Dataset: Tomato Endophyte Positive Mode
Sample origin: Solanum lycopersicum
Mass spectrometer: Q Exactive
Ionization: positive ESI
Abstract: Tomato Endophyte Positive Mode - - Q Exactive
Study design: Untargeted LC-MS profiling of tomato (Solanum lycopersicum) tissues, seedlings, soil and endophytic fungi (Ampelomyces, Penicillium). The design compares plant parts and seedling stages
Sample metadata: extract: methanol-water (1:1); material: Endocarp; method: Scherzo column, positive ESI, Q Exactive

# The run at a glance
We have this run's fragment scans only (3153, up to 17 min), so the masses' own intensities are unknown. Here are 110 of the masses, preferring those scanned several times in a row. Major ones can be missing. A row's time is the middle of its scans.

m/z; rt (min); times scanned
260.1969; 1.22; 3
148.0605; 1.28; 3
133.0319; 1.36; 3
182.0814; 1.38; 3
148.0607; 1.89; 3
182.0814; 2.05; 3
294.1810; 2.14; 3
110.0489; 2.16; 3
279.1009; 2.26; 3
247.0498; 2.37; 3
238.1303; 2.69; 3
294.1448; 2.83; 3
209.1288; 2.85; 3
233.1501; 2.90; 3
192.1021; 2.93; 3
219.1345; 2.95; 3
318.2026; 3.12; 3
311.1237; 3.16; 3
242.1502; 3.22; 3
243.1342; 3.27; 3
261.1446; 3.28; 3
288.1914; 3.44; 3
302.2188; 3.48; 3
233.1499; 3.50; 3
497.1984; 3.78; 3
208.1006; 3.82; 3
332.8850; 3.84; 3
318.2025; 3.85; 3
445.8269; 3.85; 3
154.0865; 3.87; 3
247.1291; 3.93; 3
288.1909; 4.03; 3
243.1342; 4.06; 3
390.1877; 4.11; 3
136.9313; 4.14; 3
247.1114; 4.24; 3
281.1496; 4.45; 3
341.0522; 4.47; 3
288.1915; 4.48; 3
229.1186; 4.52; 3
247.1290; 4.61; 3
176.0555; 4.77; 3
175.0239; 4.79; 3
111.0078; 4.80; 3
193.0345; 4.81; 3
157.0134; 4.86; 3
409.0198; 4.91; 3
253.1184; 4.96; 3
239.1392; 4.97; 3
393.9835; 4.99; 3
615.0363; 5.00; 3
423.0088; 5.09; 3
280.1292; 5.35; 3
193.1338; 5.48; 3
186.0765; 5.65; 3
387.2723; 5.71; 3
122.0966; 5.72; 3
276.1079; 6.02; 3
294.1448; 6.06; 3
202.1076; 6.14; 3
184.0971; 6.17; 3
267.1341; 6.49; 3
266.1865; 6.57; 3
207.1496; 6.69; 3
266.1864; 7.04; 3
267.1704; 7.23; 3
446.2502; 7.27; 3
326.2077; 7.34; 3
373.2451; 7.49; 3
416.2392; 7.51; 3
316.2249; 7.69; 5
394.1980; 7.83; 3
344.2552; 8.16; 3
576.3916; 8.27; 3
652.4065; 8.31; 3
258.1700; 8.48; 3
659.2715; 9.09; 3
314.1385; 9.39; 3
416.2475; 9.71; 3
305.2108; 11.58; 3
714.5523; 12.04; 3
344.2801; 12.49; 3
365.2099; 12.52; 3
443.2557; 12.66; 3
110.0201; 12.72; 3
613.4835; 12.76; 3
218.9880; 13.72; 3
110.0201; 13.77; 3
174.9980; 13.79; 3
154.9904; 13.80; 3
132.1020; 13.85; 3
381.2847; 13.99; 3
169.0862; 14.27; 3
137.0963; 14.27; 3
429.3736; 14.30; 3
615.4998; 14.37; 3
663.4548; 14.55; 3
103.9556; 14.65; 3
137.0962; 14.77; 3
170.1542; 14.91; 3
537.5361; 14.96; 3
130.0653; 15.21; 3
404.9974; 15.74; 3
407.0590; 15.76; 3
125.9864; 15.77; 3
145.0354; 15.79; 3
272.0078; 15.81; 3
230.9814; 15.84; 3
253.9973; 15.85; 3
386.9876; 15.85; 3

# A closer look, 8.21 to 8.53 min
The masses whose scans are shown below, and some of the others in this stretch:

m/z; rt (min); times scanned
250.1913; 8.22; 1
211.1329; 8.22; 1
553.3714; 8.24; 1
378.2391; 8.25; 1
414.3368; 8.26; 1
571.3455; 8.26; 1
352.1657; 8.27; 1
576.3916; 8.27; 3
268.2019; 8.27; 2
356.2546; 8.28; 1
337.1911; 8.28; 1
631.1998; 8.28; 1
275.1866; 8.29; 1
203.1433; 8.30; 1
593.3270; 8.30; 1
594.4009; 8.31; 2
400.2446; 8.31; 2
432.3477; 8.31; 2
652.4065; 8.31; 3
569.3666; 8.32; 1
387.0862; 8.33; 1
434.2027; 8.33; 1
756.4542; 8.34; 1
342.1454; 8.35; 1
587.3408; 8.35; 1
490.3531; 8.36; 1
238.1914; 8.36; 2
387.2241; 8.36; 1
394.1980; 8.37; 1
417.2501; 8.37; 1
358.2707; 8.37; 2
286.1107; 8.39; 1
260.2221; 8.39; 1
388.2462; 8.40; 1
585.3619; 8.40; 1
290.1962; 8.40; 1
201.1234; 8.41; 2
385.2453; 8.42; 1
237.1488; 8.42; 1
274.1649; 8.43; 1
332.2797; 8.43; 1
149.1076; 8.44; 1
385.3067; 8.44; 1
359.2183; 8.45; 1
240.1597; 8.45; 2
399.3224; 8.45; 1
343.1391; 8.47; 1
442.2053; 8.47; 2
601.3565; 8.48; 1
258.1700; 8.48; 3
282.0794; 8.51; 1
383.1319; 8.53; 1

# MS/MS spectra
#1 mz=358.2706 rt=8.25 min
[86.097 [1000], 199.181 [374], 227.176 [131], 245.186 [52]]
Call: Likely formula C18H35N3O4 ([M+H]+, ion C18H36N3O4+). (p = 0.99).
Assigned peaks:
- 245.186 = C12H25N2O3+
- 227.176 = C12H23N2O2+
- 199.181 = C11H23N2O+
- 86.097 = C5H12N+
Structure candidates for C18H35N3O4 [M+H]+, most likely first:
- 15% Leu-leu-leu, CC(C)CC(N)C(=O)NC(CC(C)C)C(=O)NC(CC(C)C)C(=O)O
- 4% Ile-Ile-Ile, CCC(C)C(N)C(=O)NC(C(=O)NC(C(=O)O)C(C)CC)C(C)CC
- 81% other

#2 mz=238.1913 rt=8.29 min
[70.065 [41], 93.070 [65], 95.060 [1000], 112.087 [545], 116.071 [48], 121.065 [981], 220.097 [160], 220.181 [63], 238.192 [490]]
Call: The ion is C13H24N3O+. (p = 1.00). Class: Fatty Acyls.
Assigned peaks:
- 238.192 = C13H24N3O+ precursor
- 220.181 = C13H22N3+ loss of H2O
- 121.065 = C8H9O+
- 112.087 = C5H10N3+
- 95.060 = C5H7N2+
- 93.070 = C7H9+
- 70.065 = C4H8N+

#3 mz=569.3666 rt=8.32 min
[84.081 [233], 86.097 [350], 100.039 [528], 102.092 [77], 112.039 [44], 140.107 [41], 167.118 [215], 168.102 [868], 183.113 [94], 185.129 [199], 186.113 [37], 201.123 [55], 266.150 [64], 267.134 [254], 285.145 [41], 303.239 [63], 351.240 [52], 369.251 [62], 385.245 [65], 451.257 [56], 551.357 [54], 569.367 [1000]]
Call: Likely formula C27H48N6O7 ([M+H]+, ion C27H49N6O7+). (p = 0.88).
Assigned peaks:
- 569.367 = C27H49N6O7+ precursor
- 551.357 = C27H47N6O6+ loss of H2O
- 451.257 = C22H35N4O6+
- 385.245 = C18H33N4O5+
- 369.251 = C18H33N4O4+
- 303.239 = C14H31N4O3+
- 285.145 = C13H21N2O5+
- 267.134 = C13H19N2O4+
- 266.150 = C13H20N3O3+
- 201.123 = C9H17N2O3+
- 186.113 = C9H16NO3+
- 185.129 = C9H17N2O2+
- 183.113 = C9H15N2O2+
- 168.102 = C9H14NO2+
- 167.118 = C9H15N2O+
- 140.107 = C8H14NO+
- 112.039 = C5H6NO2+
- 102.092 = C5H12NO+
- 100.039 = C4H6NO2+
- 86.097 = C5H12N+
- 84.081 = C5H10N+

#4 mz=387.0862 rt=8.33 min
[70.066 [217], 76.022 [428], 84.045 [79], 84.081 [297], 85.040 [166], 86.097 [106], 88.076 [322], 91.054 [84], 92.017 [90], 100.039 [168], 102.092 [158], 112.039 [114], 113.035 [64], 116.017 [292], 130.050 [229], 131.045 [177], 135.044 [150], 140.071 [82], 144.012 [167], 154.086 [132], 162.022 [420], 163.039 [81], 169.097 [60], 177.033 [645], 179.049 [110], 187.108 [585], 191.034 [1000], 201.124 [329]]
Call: Tentative formulas, best first: C15H19N2O8S+, score 0.77. If right, neutral C15H18N2O8S, [M+H]+. Assuming C15H19N2O8S+: fragment formulas: 191.034 C10H7O4+, 187.108 C8H15N2O3+, 169.097 C8H13N2O2+, 163.039 C9H7O3+, 162.022 C5H8NO3S+, 154.086 C8H12NO2+, 144.012 C5H6NO2S+, 140.071 C7H10NO2+, 135.044 C8H7O2+, 131.045 C4H7N2O3+, 130.050 C5H8NO3+, 116.017 C4H6NOS+, 113.035 C4H5N2O2+, 112.039 C5H6NO2+, 102.092 C5H12NO+, 100.039 C4H6NO2+, 92.017 C2H6NOS+, 91.054 C7H7+, 88.076 C4H10NO+, 86.097 C5H12N+, 85.040 C3H5N2O+, 84.081 C5H10N+, 84.045 C4H6NO+, 76.022 C2H6NS+, 70.066 C4H8N+.

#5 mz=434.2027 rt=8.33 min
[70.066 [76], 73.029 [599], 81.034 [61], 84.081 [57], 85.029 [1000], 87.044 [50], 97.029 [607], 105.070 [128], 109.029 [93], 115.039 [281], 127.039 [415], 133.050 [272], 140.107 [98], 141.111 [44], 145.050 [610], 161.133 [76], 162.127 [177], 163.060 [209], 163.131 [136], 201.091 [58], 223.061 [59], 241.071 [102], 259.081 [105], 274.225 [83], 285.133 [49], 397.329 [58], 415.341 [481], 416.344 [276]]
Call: The ion is C19H32NO10+. (p = 1.00). Class: Organooxygen compounds.
Assigned peaks:
- 285.133 = C14H21O6+
- 259.081 = C11H15O7+
- 241.071 = C11H13O6+
- 223.061 = C11H11O5+
- 201.091 = C13H13O2+
- 163.060 = C6H11O5+
- 161.133 = C12H17+
- 145.050 = C6H9O4+
- 133.050 = C5H9O4+
- 127.039 = C6H7O3+
- 115.039 = C5H7O3+
- 109.029 = C6H5O2+
- 105.070 = C8H9+
- 97.029 = C5H5O2+
- 87.044 = C4H7O2+
- 85.029 = C4H5O2+
- 81.034 = C5H5O+
- 73.029 = C3H5O2+

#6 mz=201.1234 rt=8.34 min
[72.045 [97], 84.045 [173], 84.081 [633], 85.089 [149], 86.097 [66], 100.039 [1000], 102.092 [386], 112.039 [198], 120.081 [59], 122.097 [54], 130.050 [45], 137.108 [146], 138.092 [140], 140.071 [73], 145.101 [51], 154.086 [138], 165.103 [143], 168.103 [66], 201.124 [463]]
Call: The ion is C9H17N2O3+. May be an in-source fragment. (p = 0.99).
Assigned peaks:
- 201.124 = C9H17N2O3+ precursor
- 165.103 = C9H13N2O+ loss of 2 H2O
- 154.086 = C8H12NO2+ loss of CH5NO
- 140.071 = C7H10NO2+ loss of C2H7NO
- 138.092 = C8H12NO+ loss of CH5NO2
- 137.108 = C8H13N2+ loss of CH2O2 + H2O
- 130.050 = C5H8NO3+ loss of C4H9N
- 122.097 = C8H12N+ loss of CH5NO3
- 120.081 = C8H10N+
- 112.039 = C5H6NO2+ loss of C4H11NO
- 102.092 = C5H12NO+ loss of C4H5NO2
- 100.039 = C4H6NO2+
- 86.097 = C5H12N+
- 84.081 = C5H10N+
- 84.045 = C4H6NO+
- 72.045 = C3H6NO+

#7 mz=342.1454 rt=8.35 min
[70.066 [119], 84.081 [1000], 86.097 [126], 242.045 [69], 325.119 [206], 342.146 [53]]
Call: Ion formula probably C18H20N3O4+. (p = 0.86).
Assigned peaks:
- 342.146 = C18H20N3O4+ precursor
- 325.119 = C18H17N2O4+ loss of NH3
- 242.045 = C13H8NO4+
- 86.097 = C5H12N+
- 84.081 = C5H10N+
- 70.066 = C4H8N+

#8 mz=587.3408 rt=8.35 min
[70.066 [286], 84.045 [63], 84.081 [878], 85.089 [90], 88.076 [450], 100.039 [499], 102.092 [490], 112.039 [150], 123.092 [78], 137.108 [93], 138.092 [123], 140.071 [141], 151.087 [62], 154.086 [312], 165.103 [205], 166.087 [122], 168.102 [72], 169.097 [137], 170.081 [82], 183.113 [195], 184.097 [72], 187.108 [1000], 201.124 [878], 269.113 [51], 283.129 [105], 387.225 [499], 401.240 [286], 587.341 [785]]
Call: [M+H]+, C26H46N6O9, O=C1CCC(=O)N(O)CCCCCNC(=O)CCC(=O)N(O)CCCCNC(=O)CCC(=O)N(O)CCCCCN1, desmethylenylnocardamine [level 2]. (Phenylpropanoids and polyketides / Macrolactams).
Assigned peaks:
- 587.341 = C26H47N6O9+ precursor
- 401.240 = C18H33N4O6+
- 387.225 = C17H31N4O6+
- 283.129 = C13H19N2O5+
- 269.113 = C12H17N2O5+
- 201.124 = C9H17N2O3+
- 187.108 = C8H15N2O3+
- 184.097 = C9H14NO3+
- 183.113 = C9H15N2O2+
- 170.081 = C8H12NO3+
- 169.097 = C8H13N2O2+
- 168.102 = C9H14NO2+
- 166.087 = C9H12NO2+
- 165.103 = C9H13N2O+
- 154.086 = C8H12NO2+
- 151.087 = C8H11N2O+
- 140.071 = C7H10NO2+
- 138.092 = C8H12NO+
- 137.108 = C8H13N2+
- 123.092 = C7H11N2+
- 112.039 = C5H6NO2+
- 102.092 = C5H12NO+
- 100.039 = C4H6NO2+
- 88.076 = C4H10NO+
- 84.081 = C5H10N+
- 84.045 = C4H6NO+
- 70.066 = C4H8N+

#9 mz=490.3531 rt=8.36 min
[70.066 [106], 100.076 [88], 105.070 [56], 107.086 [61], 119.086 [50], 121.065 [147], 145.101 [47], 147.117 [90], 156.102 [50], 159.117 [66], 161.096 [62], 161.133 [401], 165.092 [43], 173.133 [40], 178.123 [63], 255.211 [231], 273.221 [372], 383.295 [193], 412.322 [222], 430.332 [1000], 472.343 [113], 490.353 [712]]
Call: The ion is C29H48NO5+. (p = 1.00). Class: Steroids and steroid derivatives.
Assigned peaks:
- 490.353 = C29H48NO5+ precursor
- 472.343 = C29H46NO4+ loss of H2O
- 430.332 = C27H44NO3+ loss of C2H4O2
- 412.322 = C27H42NO2+ loss of C2H6O3
- 383.295 = C26H39O2+
- 273.221 = C19H29O+
- 255.211 = C19H27+
- 178.123 = C11H16NO+
- 173.133 = C13H17+
- 165.092 = C10H13O2+
- 161.133 = C12H17+
- 161.096 = C11H13O+
- 159.117 = C12H15+
- 156.102 = C8H14NO2+
- 147.117 = C11H15+
- 145.101 = C11H13+
- 121.065 = C8H9O+
- 119.086 = C9H11+
- 107.086 = C8H11+
- 105.070 = C8H9+
- 100.076 = C5H10NO+
- 70.066 = C4H8N+

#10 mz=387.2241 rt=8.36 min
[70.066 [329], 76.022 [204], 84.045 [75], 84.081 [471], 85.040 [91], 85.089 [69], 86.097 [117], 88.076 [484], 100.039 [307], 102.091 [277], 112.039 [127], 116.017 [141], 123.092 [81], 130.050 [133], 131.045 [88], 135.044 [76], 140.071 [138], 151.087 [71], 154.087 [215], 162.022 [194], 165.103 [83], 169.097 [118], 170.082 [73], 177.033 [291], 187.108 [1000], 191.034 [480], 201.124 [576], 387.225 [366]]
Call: [M+H]+ of C17H30N4O6, probably Avaroferrin, O=C1CCC(=O)N(O)CCCCCNC(=O)CCC(=O)N(O)CCCCN1. (p = 0.73). Class: Macrolactams.
Assigned peaks:
- 387.225 = C17H31N4O6+ precursor
- 201.124 = C9H17N2O3+
- 191.034 = C10H7O4+
- 187.108 = C8H15N2O3+
- 170.082 = C8H12NO3+
- 169.097 = C8H13N2O2+
- 165.103 = C9H13N2O+
- 154.087 = C8H12NO2+
- 151.087 = C8H11N2O+
- 140.071 = C7H10NO2+
- 135.044 = C8H7O2+
- 131.045 = C4H7N2O3+
- 130.050 = C5H8NO3+
- 123.092 = C7H11N2+
- 112.039 = C5H6NO2+
- 102.091 = C5H12NO+
- 100.039 = C4H6NO2+
- 88.076 = C4H10NO+
- 86.097 = C5H12N+
- 85.040 = C3H5N2O+
- 84.081 = C5H10N+
- 84.045 = C4H6NO+
- 70.066 = C4H8N+
Structure candidates for C17H30N4O6 [M+H]+, most likely first:
- 73% Avaroferrin, O=C1CCC(=O)N(O)CCCCCNC(=O)CCC(=O)N(O)CCCCN1
- 27% other

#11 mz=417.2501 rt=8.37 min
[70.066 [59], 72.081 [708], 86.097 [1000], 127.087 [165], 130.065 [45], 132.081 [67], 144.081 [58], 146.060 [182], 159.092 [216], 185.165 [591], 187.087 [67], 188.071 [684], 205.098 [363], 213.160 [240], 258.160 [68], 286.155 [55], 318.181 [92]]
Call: Tentatively CC(C)CC(NC(=O)C(N)C(C)C)C(=O)NC(Cc1c[nH]c2ccccc12)C(=O)O or a related isomer (C22H32N4O4, [M+H]+). (p = 0.52). Class: Polypeptides.
Assigned peaks:
- 318.181 = C17H24N3O3+ loss of C5H9NO
- 286.155 = C16H20N3O2+
- 258.160 = C15H20N3O+
- 213.160 = C11H21N2O2+
- 205.098 = C11H13N2O2+
- 188.071 = C11H10NO2+
- 187.087 = C11H11N2O+
- 185.165 = C10H21N2O+
- 159.092 = C10H11N2+
- 146.060 = C9H8NO+
- 144.081 = C10H10N+
- 132.081 = C9H10N+
- 130.065 = C9H8N+
- 127.087 = C6H11N2O+
- 86.097 = C5H12N+
- 72.081 = C4H10N+
- 70.066 = C4H8N+
Structure candidates for C22H32N4O4 [M+H]+, most likely first:
- 14% CC(C)CC(NC(=O)C(N)C(C)C)C(=O)NC(Cc1c[nH]c2ccccc12)C(=O)O
- 5% CCC(C)C(NC(=O)C(N)C(C)C)C(=O)NC(Cc1c[nH]c2ccccc12)C(=O)O
- 81% other

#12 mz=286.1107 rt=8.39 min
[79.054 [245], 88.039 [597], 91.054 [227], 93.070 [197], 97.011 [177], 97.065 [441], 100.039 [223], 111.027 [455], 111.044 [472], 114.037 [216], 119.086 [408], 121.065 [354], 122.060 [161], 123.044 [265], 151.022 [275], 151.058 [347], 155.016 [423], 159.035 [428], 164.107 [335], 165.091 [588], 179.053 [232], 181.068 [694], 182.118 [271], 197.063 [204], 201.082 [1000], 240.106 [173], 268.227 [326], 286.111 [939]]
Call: Likely formula C13H19NO4S ([M+H]+, ion C13H20NO4S+). (p = 0.71). Class: Carboxylic acids and derivatives.
Assigned peaks:
- 286.111 = C13H20NO4S+ precursor
- 240.106 = C12H18NO2S+ loss of CH2O2
- 197.063 = C10H13O2S+ loss of C3H7NO2
- 182.118 = C10H16NO2+
- 181.068 = C10H13OS+
- 179.053 = C10H11OS+
- 165.091 = C10H13O2+
- 164.107 = C10H14NO+
- 155.016 = C7H7O2S+
- 151.058 = C9H11S+
- 151.022 = C8H7OS+
- 123.044 = C7H7O2+
- 122.060 = C7H8NO+
- 121.065 = C8H9O+
- 119.086 = C9H11+
- 114.037 = C5H8NS+
- 111.044 = C6H7O2+
- 111.027 = C6H7S+
- 100.039 = C4H6NO2+
- 97.065 = C6H9O+
- 97.011 = C5H5S+
- 93.070 = C7H9+
- 91.054 = C7H7+
- 88.039 = C3H6NO2+
- 79.054 = C6H7+

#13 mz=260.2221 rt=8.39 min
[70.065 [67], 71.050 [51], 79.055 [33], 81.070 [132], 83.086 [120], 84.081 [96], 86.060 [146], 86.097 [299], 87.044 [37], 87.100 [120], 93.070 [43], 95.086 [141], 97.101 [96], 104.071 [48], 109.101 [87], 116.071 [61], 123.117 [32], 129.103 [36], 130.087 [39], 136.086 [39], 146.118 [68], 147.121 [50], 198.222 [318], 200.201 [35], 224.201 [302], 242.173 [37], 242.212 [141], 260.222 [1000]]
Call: Ion formula probably C14H30NO3+. (p = 0.88).
Assigned peaks:
- 260.222 = C14H30NO3+ precursor
- 242.212 = C14H28NO2+ loss of H2O
- 224.201 = C14H26NO+ loss of 2 H2O
- 200.201 = C12H26NO+ loss of C2H4O2
- 198.222 = C13H28N+ loss of CH2O3
- 146.118 = C7H16NO2+
- 130.087 = C6H12NO2+
- 123.117 = C9H15+
- 116.071 = C5H10NO2+
- 109.101 = C8H13+
- 104.071 = C4H10NO2+
- 97.101 = C7H13+
- 95.086 = C7H11+
- 93.070 = C7H9+
- 87.044 = C4H7O2+
- 86.097 = C5H12N+
- 86.060 = C4H8NO+
- 84.081 = C5H10N+
- 83.086 = C6H11+
- 81.070 = C6H9+
- 79.055 = C6H7+
- 71.050 = C4H7O+
- 70.065 = C4H8N+

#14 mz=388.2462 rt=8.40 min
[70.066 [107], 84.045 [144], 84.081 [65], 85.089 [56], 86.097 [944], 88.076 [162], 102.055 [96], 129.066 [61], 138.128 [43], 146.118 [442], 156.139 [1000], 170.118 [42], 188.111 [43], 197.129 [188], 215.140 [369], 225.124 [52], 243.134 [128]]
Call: Likely formula C18H33N3O6 ([M+H]+, ion C18H34N3O6+). (p = 0.94). Class: Polypeptides.
Assigned peaks:
- 243.134 = C11H19N2O4+
- 225.124 = C11H17N2O3+
- 215.140 = C10H19N2O3+
- 197.129 = C10H17N2O2+
- 170.118 = C9H16NO2+
- 156.139 = C9H18NO+
- 146.118 = C7H16NO2+
- 138.128 = C9H16N+
- 129.066 = C5H9N2O2+
- 102.055 = C4H8NO2+
- 88.076 = C4H10NO+
- 86.097 = C5H12N+
- 84.081 = C5H10N+
- 84.045 = C4H6NO+
- 70.066 = C4H8N+

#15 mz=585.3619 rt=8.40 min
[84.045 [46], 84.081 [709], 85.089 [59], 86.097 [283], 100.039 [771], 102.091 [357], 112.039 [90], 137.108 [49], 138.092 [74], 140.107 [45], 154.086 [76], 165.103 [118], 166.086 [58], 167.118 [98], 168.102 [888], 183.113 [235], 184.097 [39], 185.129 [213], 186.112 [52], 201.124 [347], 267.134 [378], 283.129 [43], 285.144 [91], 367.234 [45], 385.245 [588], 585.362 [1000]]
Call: Likely formula C27H48N6O8 ([M+H]+, ion C27H49N6O8+). (p = 0.99). Class: Macrolactams.
Assigned peaks:
- 585.362 = C27H49N6O8+ precursor
- 385.245 = C18H33N4O5+
- 285.144 = C13H21N2O5+
- 283.129 = C13H19N2O5+
- 267.134 = C13H19N2O4+
- 201.124 = C9H17N2O3+
- 186.112 = C9H16NO3+
- 185.129 = C9H17N2O2+
- 184.097 = C9H14NO3+
- 183.113 = C9H15N2O2+
- 168.102 = C9H14NO2+
- 167.118 = C9H15N2O+
- 166.086 = C9H12NO2+
- 165.103 = C9H13N2O+
- 154.086 = C8H12NO2+
- 140.107 = C8H14NO+
- 138.092 = C8H12NO+
- 137.108 = C8H13N2+
- 112.039 = C5H6NO2+
- 102.091 = C5H12NO+
- 100.039 = C4H6NO2+
- 86.097 = C5H12N+
- 84.081 = C5H10N+
- 84.045 = C4H6NO+

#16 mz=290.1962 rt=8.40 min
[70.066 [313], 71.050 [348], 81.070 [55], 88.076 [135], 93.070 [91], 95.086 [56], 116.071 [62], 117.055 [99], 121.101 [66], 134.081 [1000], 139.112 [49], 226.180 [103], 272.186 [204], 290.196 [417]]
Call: Level 3: related to the [M+H]+ ion of 3-hydroxynonanoyl proline, CCCCCCC(O)CC(=O)N1CCCC1C(=O)O, with +H2O (+18.0106 Da). 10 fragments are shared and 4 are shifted. Ion formula C14H28NO5+. The link is tentative.
Assigned peaks:
- 290.196 = C14H28NO5+ precursor
- 272.186 = C14H26NO4+ loss of H2O
- 226.180 = C13H24NO2+ loss of CH2O2 + H2O
- 139.112 = C9H15O+
- 134.081 = C5H12NO3+
- 121.101 = C9H13+
- 116.071 = C5H10NO2+
- 95.086 = C7H11+
- 93.070 = C7H9+
- 88.076 = C4H10NO+
- 81.070 = C6H9+
- 70.066 = C4H8N+

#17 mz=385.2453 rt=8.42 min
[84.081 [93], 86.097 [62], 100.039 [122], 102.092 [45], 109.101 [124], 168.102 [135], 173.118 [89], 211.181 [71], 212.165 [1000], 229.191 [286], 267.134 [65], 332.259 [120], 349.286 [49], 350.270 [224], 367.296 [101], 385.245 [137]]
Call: Ion formula probably C19H37N4S2+. The call may need more than this one scan.

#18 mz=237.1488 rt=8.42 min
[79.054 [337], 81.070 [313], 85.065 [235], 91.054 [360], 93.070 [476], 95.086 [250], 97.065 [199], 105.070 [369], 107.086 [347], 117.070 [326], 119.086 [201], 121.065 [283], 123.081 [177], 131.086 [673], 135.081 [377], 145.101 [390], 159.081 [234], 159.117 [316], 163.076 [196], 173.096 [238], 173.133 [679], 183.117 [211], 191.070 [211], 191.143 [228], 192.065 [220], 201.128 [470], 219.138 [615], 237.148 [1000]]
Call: Level 3: related to the [M+H]+ ion of 8-[3-oxo-2-[(E)-pent-2-enyl]cyclopenten-1-yl]octanoic acid, CCC=CCC1=C(CCCCCCCC(=O)O)CCC1=O, with -C4H8 (-56.0626 Da). 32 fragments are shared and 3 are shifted. Likely C14H20O3, observed as [M+H]+. The link is tentative.
Assigned peaks:
- 237.148 = C14H21O3+ precursor
- 219.138 = C14H19O2+ loss of H2O
- 201.128 = C14H17O+ loss of 2 H2O
- 191.143 = C13H19O+ loss of CH2O2
- 183.117 = C14H15+ loss of 3 H2O
- 173.133 = C13H17+ loss of CH2O2 + H2O
- 163.076 = C10H11O2+ loss of C4H10O
- 159.117 = C12H15+ loss of C2H6O3
- 145.101 = C11H13+ loss of C3H8O3
- 135.081 = C9H11O+
- 131.086 = C10H11+
- 123.081 = C8H11O+
- 121.065 = C8H9O+
- 119.086 = C9H11+
- 117.070 = C9H9+
- 107.086 = C8H11+
- 105.070 = C8H9+
- 97.065 = C6H9O+
- 95.086 = C7H11+
- 93.070 = C7H9+
- 91.054 = C7H7+
- 81.070 = C6H9+
- 79.054 = C6H7+

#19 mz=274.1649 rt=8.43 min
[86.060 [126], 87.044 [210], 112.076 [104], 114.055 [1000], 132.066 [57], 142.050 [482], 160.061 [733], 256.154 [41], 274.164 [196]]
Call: Likely formula C13H23NO5 ([M+H]+, ion C13H24NO5+). (p = 0.97). Class: Carboxylic acids and derivatives.
Assigned peaks:
- 274.164 = C13H24NO5+ precursor
- 256.154 = C13H22NO4+ loss of H2O
- 160.061 = C6H10NO4+
- 142.050 = C6H8NO3+
- 132.066 = C5H10NO3+
- 114.055 = C5H8NO2+
- 112.076 = C6H10NO+
- 87.044 = C4H7O2+
- 86.060 = C4H8NO+
Structure candidates for C13H23NO5 [M+H]+, most likely first:
- 21% CCCCCC(=O)CC(NCCCC(=O)O)C(=O)O (in silico)
- 79% other

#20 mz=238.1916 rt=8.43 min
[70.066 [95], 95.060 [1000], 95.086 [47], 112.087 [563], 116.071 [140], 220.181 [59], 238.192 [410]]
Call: The ion is C13H24N3O+. (p = 1.00). Class: Fatty Acyls.
Assigned peaks:
- 238.192 = C13H24N3O+ precursor
- 220.181 = C13H22N3+ loss of H2O
- 112.087 = C5H10N3+
- 95.086 = C7H11+
- 95.060 = C5H7N2+
- 70.066 = C4H8N+

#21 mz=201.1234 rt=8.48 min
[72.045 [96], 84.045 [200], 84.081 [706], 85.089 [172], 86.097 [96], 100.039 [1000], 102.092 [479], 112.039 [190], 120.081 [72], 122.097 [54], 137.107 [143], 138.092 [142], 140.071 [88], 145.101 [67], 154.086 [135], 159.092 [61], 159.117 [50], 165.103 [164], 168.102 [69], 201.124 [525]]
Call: The ion is C9H17N2O3+. (p = 0.99).
Assigned peaks:
- 201.124 = C9H17N2O3+ precursor
- 165.103 = C9H13N2O+ loss of 2 H2O
- 154.086 = C8H12NO2+ loss of CH5NO
- 140.071 = C7H10NO2+ loss of C2H7NO
- 138.092 = C8H12NO+ loss of CH5NO2
- 137.107 = C8H13N2+ loss of CH2O2 + H2O
- 122.097 = C8H12N+ loss of CH5NO3
- 120.081 = C8H10N+
- 112.039 = C5H6NO2+ loss of C4H11NO
- 102.092 = C5H12NO+ loss of C4H5NO2
- 100.039 = C4H6NO2+
- 86.097 = C5H12N+
- 84.081 = C5H10N+
- 84.045 = C4H6NO+
- 72.045 = C3H6NO+

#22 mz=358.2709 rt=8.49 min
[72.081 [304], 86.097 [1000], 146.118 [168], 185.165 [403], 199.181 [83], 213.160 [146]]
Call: Likely formula C18H35N3O4 ([M+H]+, ion C18H36N3O4+). (p = 0.99). Class: Polypeptides.
Assigned peaks:
- 213.160 = C11H21N2O2+
- 199.181 = C11H23N2O+
- 185.165 = C10H21N2O+
- 146.118 = C7H16NO2+
- 86.097 = C5H12N+
- 72.081 = C4H10N+

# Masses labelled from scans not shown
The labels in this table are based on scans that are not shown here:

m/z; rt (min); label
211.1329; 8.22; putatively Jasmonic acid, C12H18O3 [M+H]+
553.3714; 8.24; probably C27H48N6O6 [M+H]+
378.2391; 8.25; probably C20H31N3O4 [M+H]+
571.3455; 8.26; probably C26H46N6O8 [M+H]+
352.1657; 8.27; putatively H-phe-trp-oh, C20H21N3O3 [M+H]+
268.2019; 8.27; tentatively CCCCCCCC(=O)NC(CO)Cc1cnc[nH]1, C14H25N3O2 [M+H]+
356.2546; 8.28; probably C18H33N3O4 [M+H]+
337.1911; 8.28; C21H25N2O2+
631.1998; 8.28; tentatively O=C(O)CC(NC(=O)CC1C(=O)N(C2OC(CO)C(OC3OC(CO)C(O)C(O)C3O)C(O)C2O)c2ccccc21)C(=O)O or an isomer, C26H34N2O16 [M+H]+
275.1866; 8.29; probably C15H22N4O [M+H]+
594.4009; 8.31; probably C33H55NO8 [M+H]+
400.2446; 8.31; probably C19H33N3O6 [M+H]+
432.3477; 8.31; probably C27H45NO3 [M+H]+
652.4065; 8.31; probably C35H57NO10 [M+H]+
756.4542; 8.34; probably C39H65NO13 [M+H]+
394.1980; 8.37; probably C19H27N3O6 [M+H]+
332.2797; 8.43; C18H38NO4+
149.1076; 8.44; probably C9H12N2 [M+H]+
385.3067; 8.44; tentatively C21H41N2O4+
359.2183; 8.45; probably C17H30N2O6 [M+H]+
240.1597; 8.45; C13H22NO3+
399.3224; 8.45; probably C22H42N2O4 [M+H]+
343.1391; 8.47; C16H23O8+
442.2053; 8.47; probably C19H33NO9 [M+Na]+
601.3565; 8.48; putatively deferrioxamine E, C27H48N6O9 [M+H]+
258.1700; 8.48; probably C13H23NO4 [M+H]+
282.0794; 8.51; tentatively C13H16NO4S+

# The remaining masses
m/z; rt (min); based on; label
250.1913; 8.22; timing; probably [M+H-H2O]+ of the molecule that gives 268.2019 (tentatively CCCCCCCC(=O)NC(CO)Cc1cnc[nH]1)
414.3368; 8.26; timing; probably [M+H-H2O]+ of the molecule that gives 432.3477 (C27H45NO3)
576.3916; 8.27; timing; probably [M+H-H2O]+ of the molecule that gives 594.4009 (C33H55NO8)
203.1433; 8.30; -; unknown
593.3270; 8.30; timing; probably [M+Na]+ of the molecule that gives 571.3455 (C26H46N6O8)
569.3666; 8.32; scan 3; probably C27H48N6O7 [M+H]+
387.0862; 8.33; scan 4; unknown
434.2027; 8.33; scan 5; C19H32NO10+
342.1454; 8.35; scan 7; tentatively C18H20N3O4+
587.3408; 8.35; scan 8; putatively desmethylenylnocardamine, C26H46N6O9 [M+H]+
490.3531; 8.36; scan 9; C29H48NO5+
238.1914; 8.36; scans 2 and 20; C13H24N3O+
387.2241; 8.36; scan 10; likely Avaroferrin, C17H30N4O6 [M+H]+
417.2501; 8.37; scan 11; tentatively CC(C)CC(NC(=O)C(N)C(C)C)C(=O)NC(Cc1c[nH]c2ccccc12)C(=O)O or an isomer, C22H32N4O4 [M+H]+
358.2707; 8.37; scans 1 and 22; probably C18H35N3O4 [M+H]+
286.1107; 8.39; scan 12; probably C13H19NO4S [M+H]+
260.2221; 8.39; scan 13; tentatively C14H30NO3+
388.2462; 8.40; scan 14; probably C18H33N3O6 [M+H]+
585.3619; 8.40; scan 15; probably C27H48N6O8 [M+H]+
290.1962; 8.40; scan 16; C14H28NO5+
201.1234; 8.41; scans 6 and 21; C9H17N2O3+
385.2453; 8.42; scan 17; tentatively C19H37N4S2+
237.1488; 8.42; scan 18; probably C14H20O3 [M+H]+
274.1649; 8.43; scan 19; probably C13H23NO5 [M+H]+
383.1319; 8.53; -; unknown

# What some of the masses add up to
- At 8.26 min, 2 masses probably come from one molecule, C26H46N6O8: 571.3455 [M+H]+ and 593.3270 [M+Na]+.
- At 8.27 min, 2 masses probably come from one molecule, tentatively CCCCCCCC(=O)NC(CO)Cc1cnc[nH]1 (C14H25N3O2): 268.2019 [M+H]+ and 250.1913 [M+H-H2O]+.
- At 8.31 min, 2 masses probably come from one molecule, C33H55NO8: 594.4009 [M+H]+ and 576.3916 [M+H-H2O]+.
- At 8.31 min, 2 masses probably come from one molecule, C27H45NO3: 432.3477 [M+H]+ and 414.3368 [M+H-H2O]+.